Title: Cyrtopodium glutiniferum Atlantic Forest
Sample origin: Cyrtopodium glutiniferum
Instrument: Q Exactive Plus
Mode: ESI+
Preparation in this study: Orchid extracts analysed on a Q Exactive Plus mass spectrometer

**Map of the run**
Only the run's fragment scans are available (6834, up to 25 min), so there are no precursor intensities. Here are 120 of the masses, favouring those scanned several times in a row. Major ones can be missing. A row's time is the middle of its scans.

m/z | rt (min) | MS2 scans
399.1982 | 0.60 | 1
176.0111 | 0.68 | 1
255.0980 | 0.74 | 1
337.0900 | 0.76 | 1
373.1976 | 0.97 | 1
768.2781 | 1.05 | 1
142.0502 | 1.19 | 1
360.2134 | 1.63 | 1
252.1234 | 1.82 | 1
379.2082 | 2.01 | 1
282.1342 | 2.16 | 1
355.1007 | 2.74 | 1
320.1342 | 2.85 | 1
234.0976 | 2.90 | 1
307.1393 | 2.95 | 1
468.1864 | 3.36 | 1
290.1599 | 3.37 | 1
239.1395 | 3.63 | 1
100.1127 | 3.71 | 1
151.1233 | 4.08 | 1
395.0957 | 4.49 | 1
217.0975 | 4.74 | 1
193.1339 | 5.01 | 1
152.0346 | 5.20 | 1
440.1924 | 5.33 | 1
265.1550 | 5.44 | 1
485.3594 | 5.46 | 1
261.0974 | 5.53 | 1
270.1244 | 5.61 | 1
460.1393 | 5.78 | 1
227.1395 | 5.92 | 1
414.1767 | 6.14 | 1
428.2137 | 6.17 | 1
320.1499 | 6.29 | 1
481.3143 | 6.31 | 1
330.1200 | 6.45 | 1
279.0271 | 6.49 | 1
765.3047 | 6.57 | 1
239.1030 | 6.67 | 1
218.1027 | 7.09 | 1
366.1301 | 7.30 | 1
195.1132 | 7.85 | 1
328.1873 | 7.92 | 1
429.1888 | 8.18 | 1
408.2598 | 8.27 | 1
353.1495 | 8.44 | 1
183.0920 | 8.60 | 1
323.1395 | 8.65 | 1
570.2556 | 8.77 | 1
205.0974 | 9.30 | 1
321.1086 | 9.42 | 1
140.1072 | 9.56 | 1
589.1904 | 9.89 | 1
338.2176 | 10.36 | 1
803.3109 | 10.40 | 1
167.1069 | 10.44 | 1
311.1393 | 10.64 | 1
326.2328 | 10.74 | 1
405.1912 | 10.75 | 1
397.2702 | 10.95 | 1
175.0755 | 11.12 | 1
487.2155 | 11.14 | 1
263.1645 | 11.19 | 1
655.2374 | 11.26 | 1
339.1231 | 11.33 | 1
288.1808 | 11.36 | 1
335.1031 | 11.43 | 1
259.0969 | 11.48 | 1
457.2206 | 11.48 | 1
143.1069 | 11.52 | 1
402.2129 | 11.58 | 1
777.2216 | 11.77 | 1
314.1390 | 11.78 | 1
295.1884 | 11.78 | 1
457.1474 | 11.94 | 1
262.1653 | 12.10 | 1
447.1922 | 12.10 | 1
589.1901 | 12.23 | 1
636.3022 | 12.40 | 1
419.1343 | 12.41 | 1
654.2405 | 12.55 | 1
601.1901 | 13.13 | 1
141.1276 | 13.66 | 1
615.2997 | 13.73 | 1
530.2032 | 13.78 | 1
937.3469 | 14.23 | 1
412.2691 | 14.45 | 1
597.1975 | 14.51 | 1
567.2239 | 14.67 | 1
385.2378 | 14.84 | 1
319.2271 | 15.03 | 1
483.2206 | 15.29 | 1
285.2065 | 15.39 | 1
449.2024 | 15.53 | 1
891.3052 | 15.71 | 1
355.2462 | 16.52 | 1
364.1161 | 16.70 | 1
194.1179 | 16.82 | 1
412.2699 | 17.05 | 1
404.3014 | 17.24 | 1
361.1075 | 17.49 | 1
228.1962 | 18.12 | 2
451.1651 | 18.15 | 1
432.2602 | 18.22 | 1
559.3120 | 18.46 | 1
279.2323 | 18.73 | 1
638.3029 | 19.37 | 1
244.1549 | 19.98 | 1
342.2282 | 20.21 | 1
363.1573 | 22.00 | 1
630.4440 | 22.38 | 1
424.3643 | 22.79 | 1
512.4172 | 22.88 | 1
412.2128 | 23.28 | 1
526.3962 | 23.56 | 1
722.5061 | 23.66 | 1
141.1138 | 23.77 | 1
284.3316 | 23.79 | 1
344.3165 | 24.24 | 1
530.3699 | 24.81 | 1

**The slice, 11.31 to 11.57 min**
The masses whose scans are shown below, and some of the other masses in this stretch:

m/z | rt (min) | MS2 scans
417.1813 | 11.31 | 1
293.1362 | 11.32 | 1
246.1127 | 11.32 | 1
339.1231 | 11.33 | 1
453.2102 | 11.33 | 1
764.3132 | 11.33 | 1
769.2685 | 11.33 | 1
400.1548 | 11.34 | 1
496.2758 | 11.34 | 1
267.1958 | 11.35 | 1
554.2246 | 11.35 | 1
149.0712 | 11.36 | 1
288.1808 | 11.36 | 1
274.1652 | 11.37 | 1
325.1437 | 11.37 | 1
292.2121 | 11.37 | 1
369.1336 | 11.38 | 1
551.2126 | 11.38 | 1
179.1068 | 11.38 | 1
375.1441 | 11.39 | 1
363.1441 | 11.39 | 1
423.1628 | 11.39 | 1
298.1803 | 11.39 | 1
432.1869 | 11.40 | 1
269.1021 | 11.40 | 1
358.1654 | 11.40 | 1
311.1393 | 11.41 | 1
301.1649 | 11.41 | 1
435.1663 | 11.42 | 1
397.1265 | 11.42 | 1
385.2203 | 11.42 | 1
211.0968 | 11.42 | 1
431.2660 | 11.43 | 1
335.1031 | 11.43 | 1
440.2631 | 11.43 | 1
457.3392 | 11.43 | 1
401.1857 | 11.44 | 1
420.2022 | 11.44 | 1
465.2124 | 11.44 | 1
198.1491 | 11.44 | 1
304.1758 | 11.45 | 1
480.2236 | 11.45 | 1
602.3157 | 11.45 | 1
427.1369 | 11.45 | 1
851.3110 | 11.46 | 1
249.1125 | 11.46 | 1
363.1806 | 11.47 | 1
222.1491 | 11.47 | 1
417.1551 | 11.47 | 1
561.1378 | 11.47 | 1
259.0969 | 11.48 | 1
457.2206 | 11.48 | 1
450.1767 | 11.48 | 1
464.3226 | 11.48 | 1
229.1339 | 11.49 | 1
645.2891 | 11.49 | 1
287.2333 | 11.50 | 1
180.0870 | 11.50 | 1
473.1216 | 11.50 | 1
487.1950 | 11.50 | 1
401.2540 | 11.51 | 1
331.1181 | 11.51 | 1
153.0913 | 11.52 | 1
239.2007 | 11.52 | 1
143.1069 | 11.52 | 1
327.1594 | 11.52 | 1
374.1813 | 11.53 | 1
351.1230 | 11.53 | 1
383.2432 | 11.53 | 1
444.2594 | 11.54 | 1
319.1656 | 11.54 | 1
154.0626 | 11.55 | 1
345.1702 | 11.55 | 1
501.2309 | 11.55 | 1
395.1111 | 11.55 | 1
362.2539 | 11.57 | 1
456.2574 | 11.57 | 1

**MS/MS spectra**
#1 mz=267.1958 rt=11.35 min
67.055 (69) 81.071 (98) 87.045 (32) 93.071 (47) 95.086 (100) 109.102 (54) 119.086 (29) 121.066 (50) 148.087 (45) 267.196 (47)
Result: Likely formula C16H26O3 ([M+H]+, ion C16H27O3+).
Assigned peaks: 267.196 C16H27O3+ precursor; 121.066 C8H9O+; 119.086 C9H11+; 109.102 C8H13+; 95.086 C7H11+; 93.071 C7H9+; 87.045 C4H7O2+; 81.071 C6H9+; 67.055 C5H7+

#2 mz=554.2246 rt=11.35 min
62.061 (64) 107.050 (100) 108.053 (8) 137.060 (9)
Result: Best ion formula, uncertain: C26H36NO12+.
Assigned peaks: 137.060 C8H9O2+; 107.050 C7H7O+

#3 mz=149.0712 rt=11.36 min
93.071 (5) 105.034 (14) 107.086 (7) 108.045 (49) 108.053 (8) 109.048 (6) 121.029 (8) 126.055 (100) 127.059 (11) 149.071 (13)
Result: Best ion formula, uncertain: C8H9N2O+.

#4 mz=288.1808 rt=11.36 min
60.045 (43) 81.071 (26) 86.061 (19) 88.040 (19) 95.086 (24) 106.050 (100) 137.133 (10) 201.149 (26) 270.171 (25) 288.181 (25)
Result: Likely formula C14H25NO5 ([M+H]+, ion C14H26NO5+).
Assigned peaks: 288.181 C14H26NO5+ precursor; 270.171 C14H24NO4+ (H2O lost); 201.149 C11H21O3+ (C3H5NO2 lost); 137.133 C10H17+; 106.050 C3H8NO3+; 95.086 C7H11+; 88.040 C3H6NO2+; 86.061 C4H8NO+; 81.071 C6H9+; 60.045 C2H6NO+

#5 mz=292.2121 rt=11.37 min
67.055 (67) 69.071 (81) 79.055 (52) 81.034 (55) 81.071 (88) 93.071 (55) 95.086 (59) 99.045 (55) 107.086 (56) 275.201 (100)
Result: Composition C14H30NO5+; not identified further. This scan alone may not settle the call.
Assigned peaks: 107.086 C8H11+; 99.045 C5H7O2+; 95.086 C7H11+; 93.071 C7H9+; 81.071 C6H9+; 81.034 C5H5O+; 79.055 C6H7+; 69.071 C5H9+; 67.055 C5H7+

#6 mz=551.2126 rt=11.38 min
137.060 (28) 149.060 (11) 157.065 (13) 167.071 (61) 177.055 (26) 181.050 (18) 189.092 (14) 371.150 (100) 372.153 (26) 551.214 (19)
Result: Likely formula C27H34O12 ([M+H]+, ion C27H35O12+).
Chance of each structure for C27H34O12 [M+H]+: COc1cc(CC2COC(=O)C2Cc2cc(OC)c(O)c(OC)c2)ccc1OC1OC(CO)C(O)C(O)C1O (in silico) 6%; COc1cc(CC2COC(=O)C2Cc2cc(OC)c(OC3OC(CO)C(O)C(O)C3O)c(OC)c2)ccc1O (in silico) 4%; none of these 90%
Assigned peaks: 551.214 C27H35O12+ precursor; 371.150 C21H23O6+; 189.092 C12H13O2+; 181.050 C9H9O4+; 177.055 C10H9O3+; 167.071 C9H11O3+; 157.065 C11H9O+; 149.060 C9H9O2+; 137.060 C8H9O2+

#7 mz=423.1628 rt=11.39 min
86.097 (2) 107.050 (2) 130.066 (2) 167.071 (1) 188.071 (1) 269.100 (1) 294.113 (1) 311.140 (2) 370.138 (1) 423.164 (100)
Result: Fragments with one fitting formula: 130.066 C9H8N+, 107.050 C7H7O+, 86.097 C5H12N+. Formula: undetermined. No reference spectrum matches.

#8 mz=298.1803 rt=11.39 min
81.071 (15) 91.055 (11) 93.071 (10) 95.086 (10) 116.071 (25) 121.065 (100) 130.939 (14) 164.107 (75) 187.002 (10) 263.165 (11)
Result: Formula candidates: C19H24NO2+, score 0.59. If right, neutral C19H23NO2, [M+H]+. If C19H24NO2+: peaks explained: 164.107 C10H14NO+, 121.065 C8H9O+, 116.071 C5H10NO2+, 95.086 C7H11+, 93.071 C7H9+, 91.055 C7H7+, 81.071 C6H9+. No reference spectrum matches.

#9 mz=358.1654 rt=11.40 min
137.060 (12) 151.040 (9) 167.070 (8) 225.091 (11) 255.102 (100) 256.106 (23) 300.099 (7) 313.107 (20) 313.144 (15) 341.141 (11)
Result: Best ion formula, uncertain: C20H24NO5+.
Assigned peaks: 341.141 C20H21O5+ (NH3 lost); 255.102 C16H15O3+; 225.091 C15H13O2+; 167.070 C9H11O3+; 151.040 C8H7O3+; 137.060 C8H9O2+

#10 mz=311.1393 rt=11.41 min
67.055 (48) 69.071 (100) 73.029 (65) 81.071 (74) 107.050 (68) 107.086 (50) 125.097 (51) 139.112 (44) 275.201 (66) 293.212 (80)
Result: Likely formula C18H18N2O3 ([M+H]+, ion C18H19N2O3+). This scan alone may not settle the call.
Chance of each structure for C18H18N2O3 [M+H]+: O=C(O)C(Cc1c[nH]c2ccccc12)NCc1ccc(O)cc1 10%; none of these 90%
Assigned peaks: 125.097 C8H13O+; 107.086 C8H11+; 107.050 C7H7O+; 81.071 C6H9+; 73.029 C3H5O2+; 69.071 C5H9+; 67.055 C5H7+

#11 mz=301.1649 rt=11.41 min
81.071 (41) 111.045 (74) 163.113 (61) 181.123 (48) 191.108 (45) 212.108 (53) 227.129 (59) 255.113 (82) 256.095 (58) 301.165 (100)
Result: Fragments with one fitting formula: 163.113 C11H15O+, 111.045 C6H7O2+. Formula: undetermined. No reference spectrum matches.

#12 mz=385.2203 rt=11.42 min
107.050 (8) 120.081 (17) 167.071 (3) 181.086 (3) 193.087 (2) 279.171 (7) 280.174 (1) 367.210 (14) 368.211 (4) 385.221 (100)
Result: Precursor loses H2O to 367.210. Fragments with one fitting formula: 120.081 C8H10N+, 107.050 C7H7O+. Formula: undetermined. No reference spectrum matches.

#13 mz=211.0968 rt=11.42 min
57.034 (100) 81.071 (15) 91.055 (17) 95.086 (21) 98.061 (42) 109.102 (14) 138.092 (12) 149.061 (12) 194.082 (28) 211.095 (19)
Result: Likely formula C11H14O4 ([M+H]+, ion C11H15O4+).
Assigned peaks: 149.061 C9H9O2+ (C2H6O2 lost); 109.102 C8H13+; 95.086 C7H11+; 91.055 C7H7+; 81.071 C6H9+; 57.034 C3H5O+

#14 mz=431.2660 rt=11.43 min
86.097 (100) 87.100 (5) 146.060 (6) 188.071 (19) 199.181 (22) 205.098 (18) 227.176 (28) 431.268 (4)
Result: Likely formula C23H34N4O4 ([M+H]+, ion C23H35N4O4+).
Chance of each structure for C23H34N4O4 [M+H]+: CC(C)CC(N)C(=O)NC(CC(C)C)C(=O)NC(Cc1c[nH]c2ccccc12)C(=O)O 17%; CCC(C)C(N)C(=O)NC(CC(C)C)C(=O)NC(Cc1c[nH]c2ccccc12)C(=O)O 12%; CCC(C)C(NC(=O)C(N)CC(C)C)C(=O)NC(Cc1c[nH]c2ccccc12)C(=O)O 10%; CCC(C)C(N)C(=O)NC(C(=O)NC(Cc1c[nH]c2ccccc12)C(=O)O)C(C)CC 8%; none of these 53%
Assigned peaks: 431.268 C23H35N4O4+ precursor; 227.176 C12H23N2O2+; 205.098 C11H13N2O2+; 199.181 C11H23N2O+; 188.071 C11H10NO2+; 146.060 C9H8NO+; 86.097 C5H12N+

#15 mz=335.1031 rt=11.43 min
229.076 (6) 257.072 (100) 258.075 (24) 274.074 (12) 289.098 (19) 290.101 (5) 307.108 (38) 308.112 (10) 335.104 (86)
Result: [M+H]+ of C19H14N2O4; best candidate, uncertain: COc1cc(-c2nc(C(=O)O)cc3c2[nH]c2ccccc23)ccc1O. Likely class: Harmala alkaloids.
Chance of each structure for C19H14N2O4 [M+H]+: COc1cc(-c2nc(C(=O)O)cc3c2[nH]c2ccccc23)ccc1O 60%; none of these 40%
Assigned peaks: 335.104 C19H15N2O4+ precursor; 307.108 C18H15N2O3+ (CO lost); 274.074 C17H10N2O2+•; 257.072 C17H9N2O+ (C2H6O3 lost); 229.076 C16H9N2+

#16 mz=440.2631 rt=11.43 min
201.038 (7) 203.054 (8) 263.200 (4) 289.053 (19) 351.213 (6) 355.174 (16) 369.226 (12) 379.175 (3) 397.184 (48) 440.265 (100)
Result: Formula: undetermined. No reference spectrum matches.

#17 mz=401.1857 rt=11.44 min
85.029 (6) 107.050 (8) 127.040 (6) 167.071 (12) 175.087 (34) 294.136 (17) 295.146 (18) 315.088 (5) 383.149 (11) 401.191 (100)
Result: Fragments with one fitting formula: 127.040 C6H7O3+, 107.050 C7H7O+, 85.029 C4H5O2+. Formula candidates: C17H29N4O5S+, score 0.10. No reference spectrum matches.

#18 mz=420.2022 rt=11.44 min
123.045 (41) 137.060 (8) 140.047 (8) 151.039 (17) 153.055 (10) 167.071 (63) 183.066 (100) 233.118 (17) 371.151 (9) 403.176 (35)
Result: Likely formula C22H26O7 ([M+NH4]+, ion C22H30NO7+).
Assigned peaks: 403.176 C22H27O7+ (NH3 lost); 371.151 C21H23O6+; 233.118 C14H17O3+; 183.066 C9H11O4+; 167.071 C9H11O3+; 153.055 C8H9O3+; 151.039 C8H7O3+; 137.060 C8H9O2+; 123.045 C7H7O2+

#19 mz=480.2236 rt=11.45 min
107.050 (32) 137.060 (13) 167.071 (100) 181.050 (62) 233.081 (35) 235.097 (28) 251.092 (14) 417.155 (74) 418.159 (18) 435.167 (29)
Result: Likely formula C24H30O9 ([M+NH4]+, ion C24H34NO9+).
Assigned peaks: 435.167 C22H27O9+ (C2H7N lost); 235.097 C13H15O4+; 233.081 C13H13O4+; 181.050 C9H9O4+; 167.071 C9H11O3+; 137.060 C8H9O2+; 107.050 C7H7O+

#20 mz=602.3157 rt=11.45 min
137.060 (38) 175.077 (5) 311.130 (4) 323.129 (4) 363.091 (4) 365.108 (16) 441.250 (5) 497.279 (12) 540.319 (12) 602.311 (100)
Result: Formula: undetermined. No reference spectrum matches.

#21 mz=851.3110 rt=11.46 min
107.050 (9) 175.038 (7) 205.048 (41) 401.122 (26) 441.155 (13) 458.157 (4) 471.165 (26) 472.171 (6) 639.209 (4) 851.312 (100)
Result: Best ion formula, uncertain: C42H52NaO17+.
Assigned peaks: 851.312 C42H52NaO17+ precursor; 471.165 C23H28NaO9+; 458.157 C22H27NaO9+•; 441.155 C22H26NaO8+; 401.122 C19H22NaO8+; 205.048 C9H10NaO4+; 175.038 C8H8NaO3+; 107.050 C7H7O+

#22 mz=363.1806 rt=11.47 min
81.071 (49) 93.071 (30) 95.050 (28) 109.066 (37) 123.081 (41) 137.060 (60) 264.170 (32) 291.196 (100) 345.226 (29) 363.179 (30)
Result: Likely formula C20H26O6 ([M+H]+, ion C20H27O6+).
Assigned peaks: 363.179 C20H27O6+ precursor; 291.196 C18H27O3+ (C2O3 lost); 137.060 C8H9O2+; 123.081 C8H11O+; 109.066 C7H9O+; 95.050 C6H7O+; 93.071 C7H9+; 81.071 C6H9+

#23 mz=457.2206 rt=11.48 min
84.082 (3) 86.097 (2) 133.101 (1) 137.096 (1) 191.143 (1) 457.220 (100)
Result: Fragments with one fitting formula: 137.096 C9H13O+, 86.097 C5H12N+, 84.082 C5H10N+. Formula: undetermined. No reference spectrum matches.

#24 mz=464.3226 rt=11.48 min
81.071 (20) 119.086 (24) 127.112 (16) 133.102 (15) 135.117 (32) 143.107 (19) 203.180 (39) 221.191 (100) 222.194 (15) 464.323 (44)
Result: Likely formula C23H42O8 ([M+NH4]+, ion C23H46NO8+).
Assigned peaks: 464.323 C23H46NO8+ precursor; 221.191 C15H25O+; 203.180 C15H23+; 143.107 C8H15O2+; 135.117 C10H15+; 133.102 C10H13+; 127.112 C8H15O+; 119.086 C9H11+; 81.071 C6H9+

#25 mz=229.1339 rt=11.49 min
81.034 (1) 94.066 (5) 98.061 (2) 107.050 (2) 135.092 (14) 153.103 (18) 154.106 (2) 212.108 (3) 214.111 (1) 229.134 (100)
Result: [M+H]+ of C14H16N2O; best candidate, uncertain: Bacillipyrazine A, Cc1nc(C)c(Cc2ccc(O)cc2)nc1C.
Chance of each structure for C14H16N2O [M+H]+: Bacillipyrazine A, Cc1nc(C)c(Cc2ccc(O)cc2)nc1C 67%; none of these 33%
Assigned peaks: 229.134 C14H17N2O+ precursor; 212.108 C14H14NO+ (NH3 lost); 153.103 C8H13N2O+ (C6H4 lost); 135.092 C8H11N2+ (C6H6O lost); 107.050 C7H7O+; 98.061 C5H8NO+; 94.066 C6H8N+; 81.034 C5H5O+

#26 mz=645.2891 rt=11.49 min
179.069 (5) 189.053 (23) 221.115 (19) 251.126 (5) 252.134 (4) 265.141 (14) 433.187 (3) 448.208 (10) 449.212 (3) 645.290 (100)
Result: Likely formula C32H46O12 ([M+Na]+, ion C32H46NaO12+).
Assigned peaks: 645.290 C32H46NaO12+ precursor; 265.141 C13H22NaO4+; 251.126 C12H20NaO4+; 221.115 C11H18NaO3+; 189.053 C9H10NaO3+; 179.069 C8H12NaO3+

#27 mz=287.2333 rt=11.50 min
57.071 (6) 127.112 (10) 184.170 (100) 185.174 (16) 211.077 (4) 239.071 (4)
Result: Likely carboxymethyl-dimethyl-[3-(octanoylamino)propyl]azanium, CCCCCCCC(=O)NCCC[N+](C)(C)CC(=O)[O-] (C15H30N2O3, [M+H]+).
Chance of each structure for C15H30N2O3 [M+H]+: carboxymethyl-dimethyl-[3-(octanoylamino)propyl]azanium, CCCCCCCC(=O)NCCC[N+](C)(C)CC(=O)[O-] 80%; none of these 20%
Assigned peaks: 184.170 C11H22NO+ (*CCCNC(=O)CCCCCCC); 127.112 C8H15O+ (*C(=O)CCCCCCC); 57.071 C4H9+ (*CCCC)

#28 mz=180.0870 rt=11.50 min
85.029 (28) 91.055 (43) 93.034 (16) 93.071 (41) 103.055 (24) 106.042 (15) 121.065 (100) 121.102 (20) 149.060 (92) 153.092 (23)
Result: Best ion formula, uncertain: C6H14NO5+. Much of the strong signal is not assigned to this ion.

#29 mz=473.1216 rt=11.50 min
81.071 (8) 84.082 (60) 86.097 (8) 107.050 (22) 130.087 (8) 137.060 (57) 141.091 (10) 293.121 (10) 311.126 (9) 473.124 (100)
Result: Fragments with one fitting formula: 141.091 C8H13O2+, 130.087 C6H12NO2+, 107.050 C7H7O+, 86.097 C5H12N+, 84.082 C5H10N+, 81.071 C6H9+. Formula: undetermined. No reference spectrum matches.

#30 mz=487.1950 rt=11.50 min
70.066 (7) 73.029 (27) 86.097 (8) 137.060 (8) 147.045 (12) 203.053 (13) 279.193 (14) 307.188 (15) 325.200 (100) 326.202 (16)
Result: Composition C24H32NaO9+; not identified further. This scan alone may not settle the call.

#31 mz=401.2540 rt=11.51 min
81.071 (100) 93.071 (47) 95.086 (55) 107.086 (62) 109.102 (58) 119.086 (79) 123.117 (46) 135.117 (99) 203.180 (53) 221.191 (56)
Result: Likely formula C21H36O7 ([M+H]+, ion C21H37O7+).
Assigned peaks: 221.191 C15H25O+; 203.180 C15H23+; 135.117 C10H15+; 123.117 C9H15+; 119.086 C9H11+; 109.102 C8H13+; 107.086 C8H11+; 95.086 C7H11+; 93.071 C7H9+; 81.071 C6H9+

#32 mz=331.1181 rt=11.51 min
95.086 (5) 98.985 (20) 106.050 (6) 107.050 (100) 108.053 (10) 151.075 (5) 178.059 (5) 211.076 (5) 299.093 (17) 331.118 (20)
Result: Likely formula C18H18O6 ([M+H]+, ion C18H19O6+). This scan alone may not settle the call.
Assigned peaks: 331.118 C18H19O6+ precursor; 299.093 C17H15O5+ (CH4O lost); 211.076 C14H11O2+; 151.075 C9H11O2+; 107.050 C7H7O+; 95.086 C7H11+

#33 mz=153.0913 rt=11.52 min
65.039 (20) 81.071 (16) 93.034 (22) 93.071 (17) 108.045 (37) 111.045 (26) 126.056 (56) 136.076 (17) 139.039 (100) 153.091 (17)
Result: Likely formula C9H12O2 ([M+H]+, ion C9H13O2+). Much of the strong signal is not assigned to this ion.

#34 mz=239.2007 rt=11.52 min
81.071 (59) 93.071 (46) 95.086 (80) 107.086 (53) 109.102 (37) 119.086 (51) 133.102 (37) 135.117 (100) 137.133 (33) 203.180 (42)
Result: Composition C15H27O2+; not identified further.
Assigned peaks: 203.180 C15H23+ (2 H2O lost); 137.133 C10H17+; 135.117 C10H15+; 119.086 C9H11+; 109.102 C8H13+; 107.086 C8H11+; 95.086 C7H11+; 93.071 C7H9+; 81.071 C6H9+

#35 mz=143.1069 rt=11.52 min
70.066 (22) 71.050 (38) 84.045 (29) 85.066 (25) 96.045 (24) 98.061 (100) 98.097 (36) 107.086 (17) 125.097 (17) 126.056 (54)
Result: Precursor loses H2O to 125.097, 2 H2O to 107.086. Fragments with one fitting formula: 125.097 C8H13O+, 98.097 C6H12N+, 98.061 C5H8NO+, 85.066 C5H9O+, 84.045 C4H6NO+. Formula: undetermined. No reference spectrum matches.

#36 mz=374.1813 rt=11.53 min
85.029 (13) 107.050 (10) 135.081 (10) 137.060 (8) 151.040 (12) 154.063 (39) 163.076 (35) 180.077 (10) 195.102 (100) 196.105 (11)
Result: Likely formula C17H24O8 ([M+NH4]+, ion C17H28NO8+).
Assigned peaks: 195.102 C11H15O3+; 163.076 C10H11O2+; 154.063 C8H10O3+•; 151.040 C8H7O3+; 137.060 C8H9O2+; 135.081 C9H11O+; 107.050 C7H7O+; 85.029 C4H5O2+

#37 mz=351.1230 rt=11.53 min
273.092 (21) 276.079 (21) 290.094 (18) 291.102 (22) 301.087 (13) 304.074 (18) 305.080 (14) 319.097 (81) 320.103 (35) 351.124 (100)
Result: Composition C21H19O5+; not identified further.
Assigned peaks: 351.124 C21H19O5+ precursor; 319.097 C20H15O4+ (CH4O lost); 304.074 C19H12O4+•; 301.087 C20H13O3+; 276.079 C18H12O3+•; 273.092 C19H13O2+ (C2H6O3 lost)

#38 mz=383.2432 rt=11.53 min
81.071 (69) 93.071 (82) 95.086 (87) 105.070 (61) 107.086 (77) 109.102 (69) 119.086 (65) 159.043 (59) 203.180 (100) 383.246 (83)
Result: Elutes with scan 31, and the two masses fit one molecule, C21H36O7, as [M+H]+ there and [M+H-H2O]+ here. The ion is then C21H35O6+.
Assigned peaks: 383.246 C21H35O6+ precursor; 203.180 C15H23+; 119.086 C9H11+; 109.102 C8H13+; 107.086 C8H11+; 105.070 C8H9+; 95.086 C7H11+; 93.071 C7H9+; 81.071 C6H9+

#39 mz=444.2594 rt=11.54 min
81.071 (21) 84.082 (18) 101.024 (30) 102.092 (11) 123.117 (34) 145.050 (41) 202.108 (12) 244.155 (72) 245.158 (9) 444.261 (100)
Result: Fragments with one fitting formula: 145.050 C6H9O4+, 123.117 C9H15+, 102.092 C5H12NO+, 101.024 C4H5O3+, 84.082 C5H10N+, 81.071 C6H9+. Formula: undetermined. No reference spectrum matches.

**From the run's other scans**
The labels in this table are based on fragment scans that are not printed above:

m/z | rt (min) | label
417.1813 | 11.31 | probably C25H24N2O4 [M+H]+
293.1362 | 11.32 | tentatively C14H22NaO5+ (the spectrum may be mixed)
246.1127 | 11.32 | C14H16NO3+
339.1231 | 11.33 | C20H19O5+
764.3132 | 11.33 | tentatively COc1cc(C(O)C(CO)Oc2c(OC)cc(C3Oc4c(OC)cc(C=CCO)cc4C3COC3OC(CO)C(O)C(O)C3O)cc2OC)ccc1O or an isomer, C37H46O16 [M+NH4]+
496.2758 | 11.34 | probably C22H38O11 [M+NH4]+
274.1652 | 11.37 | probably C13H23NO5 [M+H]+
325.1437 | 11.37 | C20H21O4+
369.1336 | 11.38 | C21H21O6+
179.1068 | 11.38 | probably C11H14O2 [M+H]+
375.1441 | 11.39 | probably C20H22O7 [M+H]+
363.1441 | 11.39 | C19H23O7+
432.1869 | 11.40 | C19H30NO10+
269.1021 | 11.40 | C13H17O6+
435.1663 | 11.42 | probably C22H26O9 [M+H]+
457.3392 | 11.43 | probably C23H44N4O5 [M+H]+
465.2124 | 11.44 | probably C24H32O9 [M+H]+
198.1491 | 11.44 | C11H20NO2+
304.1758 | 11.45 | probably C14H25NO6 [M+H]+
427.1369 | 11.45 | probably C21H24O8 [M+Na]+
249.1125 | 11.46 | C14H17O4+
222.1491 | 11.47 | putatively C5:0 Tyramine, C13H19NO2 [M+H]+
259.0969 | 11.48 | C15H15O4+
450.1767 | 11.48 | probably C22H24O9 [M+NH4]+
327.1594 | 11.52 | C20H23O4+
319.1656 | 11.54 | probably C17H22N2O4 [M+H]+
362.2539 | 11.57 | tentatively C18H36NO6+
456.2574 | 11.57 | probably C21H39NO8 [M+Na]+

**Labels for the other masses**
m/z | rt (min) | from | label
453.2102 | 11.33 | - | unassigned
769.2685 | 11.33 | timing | probably [M+Na]+ of the molecule that gives 764.3132 (C37H46O16)
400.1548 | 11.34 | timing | probably [M+H-NH3]+ of the molecule that gives 417.1813 (C25H24N2O4)
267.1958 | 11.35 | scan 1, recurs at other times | probably C16H26O3 [M+H]+ (perhaps background, or a peak's tail)
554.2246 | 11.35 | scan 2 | tentatively C26H36NO12+
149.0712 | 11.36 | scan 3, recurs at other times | tentatively C8H9N2O+ (perhaps background, or a peak's tail)
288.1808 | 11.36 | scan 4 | probably C14H25NO5 [M+H]+
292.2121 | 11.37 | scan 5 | probably C14H30NO5+
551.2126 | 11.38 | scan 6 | probably C27H34O12 [M+H]+
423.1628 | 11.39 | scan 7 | unassigned
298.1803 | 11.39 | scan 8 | unassigned
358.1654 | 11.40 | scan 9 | tentatively C20H24NO5+
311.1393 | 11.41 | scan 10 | probably C18H18N2O3 [M+H]+
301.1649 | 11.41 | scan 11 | unassigned
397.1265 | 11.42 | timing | probably [M+Na]+ of the molecule that gives 375.1441 (C20H22O7)
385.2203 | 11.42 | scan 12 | unassigned
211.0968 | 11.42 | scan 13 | probably C11H14O4 [M+H]+
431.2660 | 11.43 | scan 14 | probably C23H34N4O4 [M+H]+
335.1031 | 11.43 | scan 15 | tentatively COc1cc(-c2nc(C(=O)O)cc3c2[nH]c2ccccc23)ccc1O, C19H14N2O4 [M+H]+
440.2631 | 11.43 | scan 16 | unassigned
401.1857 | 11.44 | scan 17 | unassigned
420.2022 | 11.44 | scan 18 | probably C22H26O7 [M+NH4]+
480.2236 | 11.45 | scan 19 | probably C24H30O9 [M+NH4]+
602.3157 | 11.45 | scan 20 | unassigned
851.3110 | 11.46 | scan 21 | tentatively C42H52NaO17+
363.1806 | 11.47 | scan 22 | probably C20H26O6 [M+H]+
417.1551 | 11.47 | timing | probably [M+H-H2O]+ of the molecule that gives 435.1663 (C22H26O9)
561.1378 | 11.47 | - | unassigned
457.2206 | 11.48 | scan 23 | unassigned
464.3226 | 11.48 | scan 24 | probably C23H42O8 [M+NH4]+
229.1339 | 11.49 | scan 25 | tentatively Bacillipyrazine A, C14H16N2O [M+H]+
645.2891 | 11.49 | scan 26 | probably C32H46O12 [M+Na]+
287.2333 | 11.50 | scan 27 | likely carboxymethyl-dimethyl-[3-(octanoylamino)propyl]azanium, C15H30N2O3 [M+H]+, usually a lab contaminant
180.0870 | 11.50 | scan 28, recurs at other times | tentatively C6H14NO5+ (the spectrum may be mixed) (perhaps background, or a peak's tail)
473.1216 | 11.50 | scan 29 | unassigned
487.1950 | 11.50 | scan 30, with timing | probably [M+Na]+ of the molecule that gives 465.2124 (C24H32O9)
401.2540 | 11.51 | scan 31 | probably C21H36O7 [M+H]+
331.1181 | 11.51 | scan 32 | probably C18H18O6 [M+H]+
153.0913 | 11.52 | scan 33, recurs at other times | probably C9H12O2 [M+H]+ (the spectrum may be mixed) (perhaps background, or a peak's tail)
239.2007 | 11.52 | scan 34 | C15H27O2+
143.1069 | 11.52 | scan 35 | unassigned
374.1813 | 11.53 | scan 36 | probably C17H24O8 [M+NH4]+
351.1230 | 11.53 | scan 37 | C21H19O5+
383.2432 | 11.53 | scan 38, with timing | probably [M+H-H2O]+ of the molecule that gives 401.2540 (C21H36O7)
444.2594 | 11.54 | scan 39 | unassigned
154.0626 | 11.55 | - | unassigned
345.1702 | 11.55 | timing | probably [M+H-H2O]+ of the molecule that gives 363.1806 (C20H26O6)
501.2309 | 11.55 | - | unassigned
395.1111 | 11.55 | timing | probably [M+K]+ of the molecule that gives 374.1813 (C17H24O8)

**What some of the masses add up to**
- At 11.31 min, 2 masses probably come from one molecule, C25H24N2O4: 417.1813 [M+H]+ and 400.1548 [M+H-NH3]+.
- At 11.33 min, 2 masses probably come from one molecule, tentatively COc1cc(C(O)C(CO)Oc2c(OC)cc(C3Oc4c(OC)cc(C=CCO)cc4C3COC3OC(CO)C(O)C(O)C3O)cc2OC)ccc1O or an isomer (C37H46O16): 764.3132 [M+NH4]+ and 769.2685 [M+Na]+.
- At 11.39 min, 2 masses probably come from one molecule, C20H22O7: 375.1441 [M+H]+ and 397.1265 [M+Na]+.
- At 11.42 min, 2 masses probably come from one molecule, C22H26O9: 435.1663 [M+H]+ and 417.1551 [M+H-H2O]+.
- At 11.44 min, 2 masses probably come from one molecule, C24H32O9: 465.2124 [M+H]+ and 487.1950 [M+Na]+.
- At 11.47 min, 2 masses probably come from one molecule, C20H26O6: 363.1806 [M+H]+ and 345.1702 [M+H-H2O]+.
- At 11.51 min, 2 masses probably come from one molecule, C21H36O7: 401.2540 [M+H]+ and 383.2432 [M+H-H2O]+.
- At 11.53 min, 2 masses probably come from one molecule, C17H24O8: 374.1813 [M+NH4]+ and 395.1111 [M+K]+.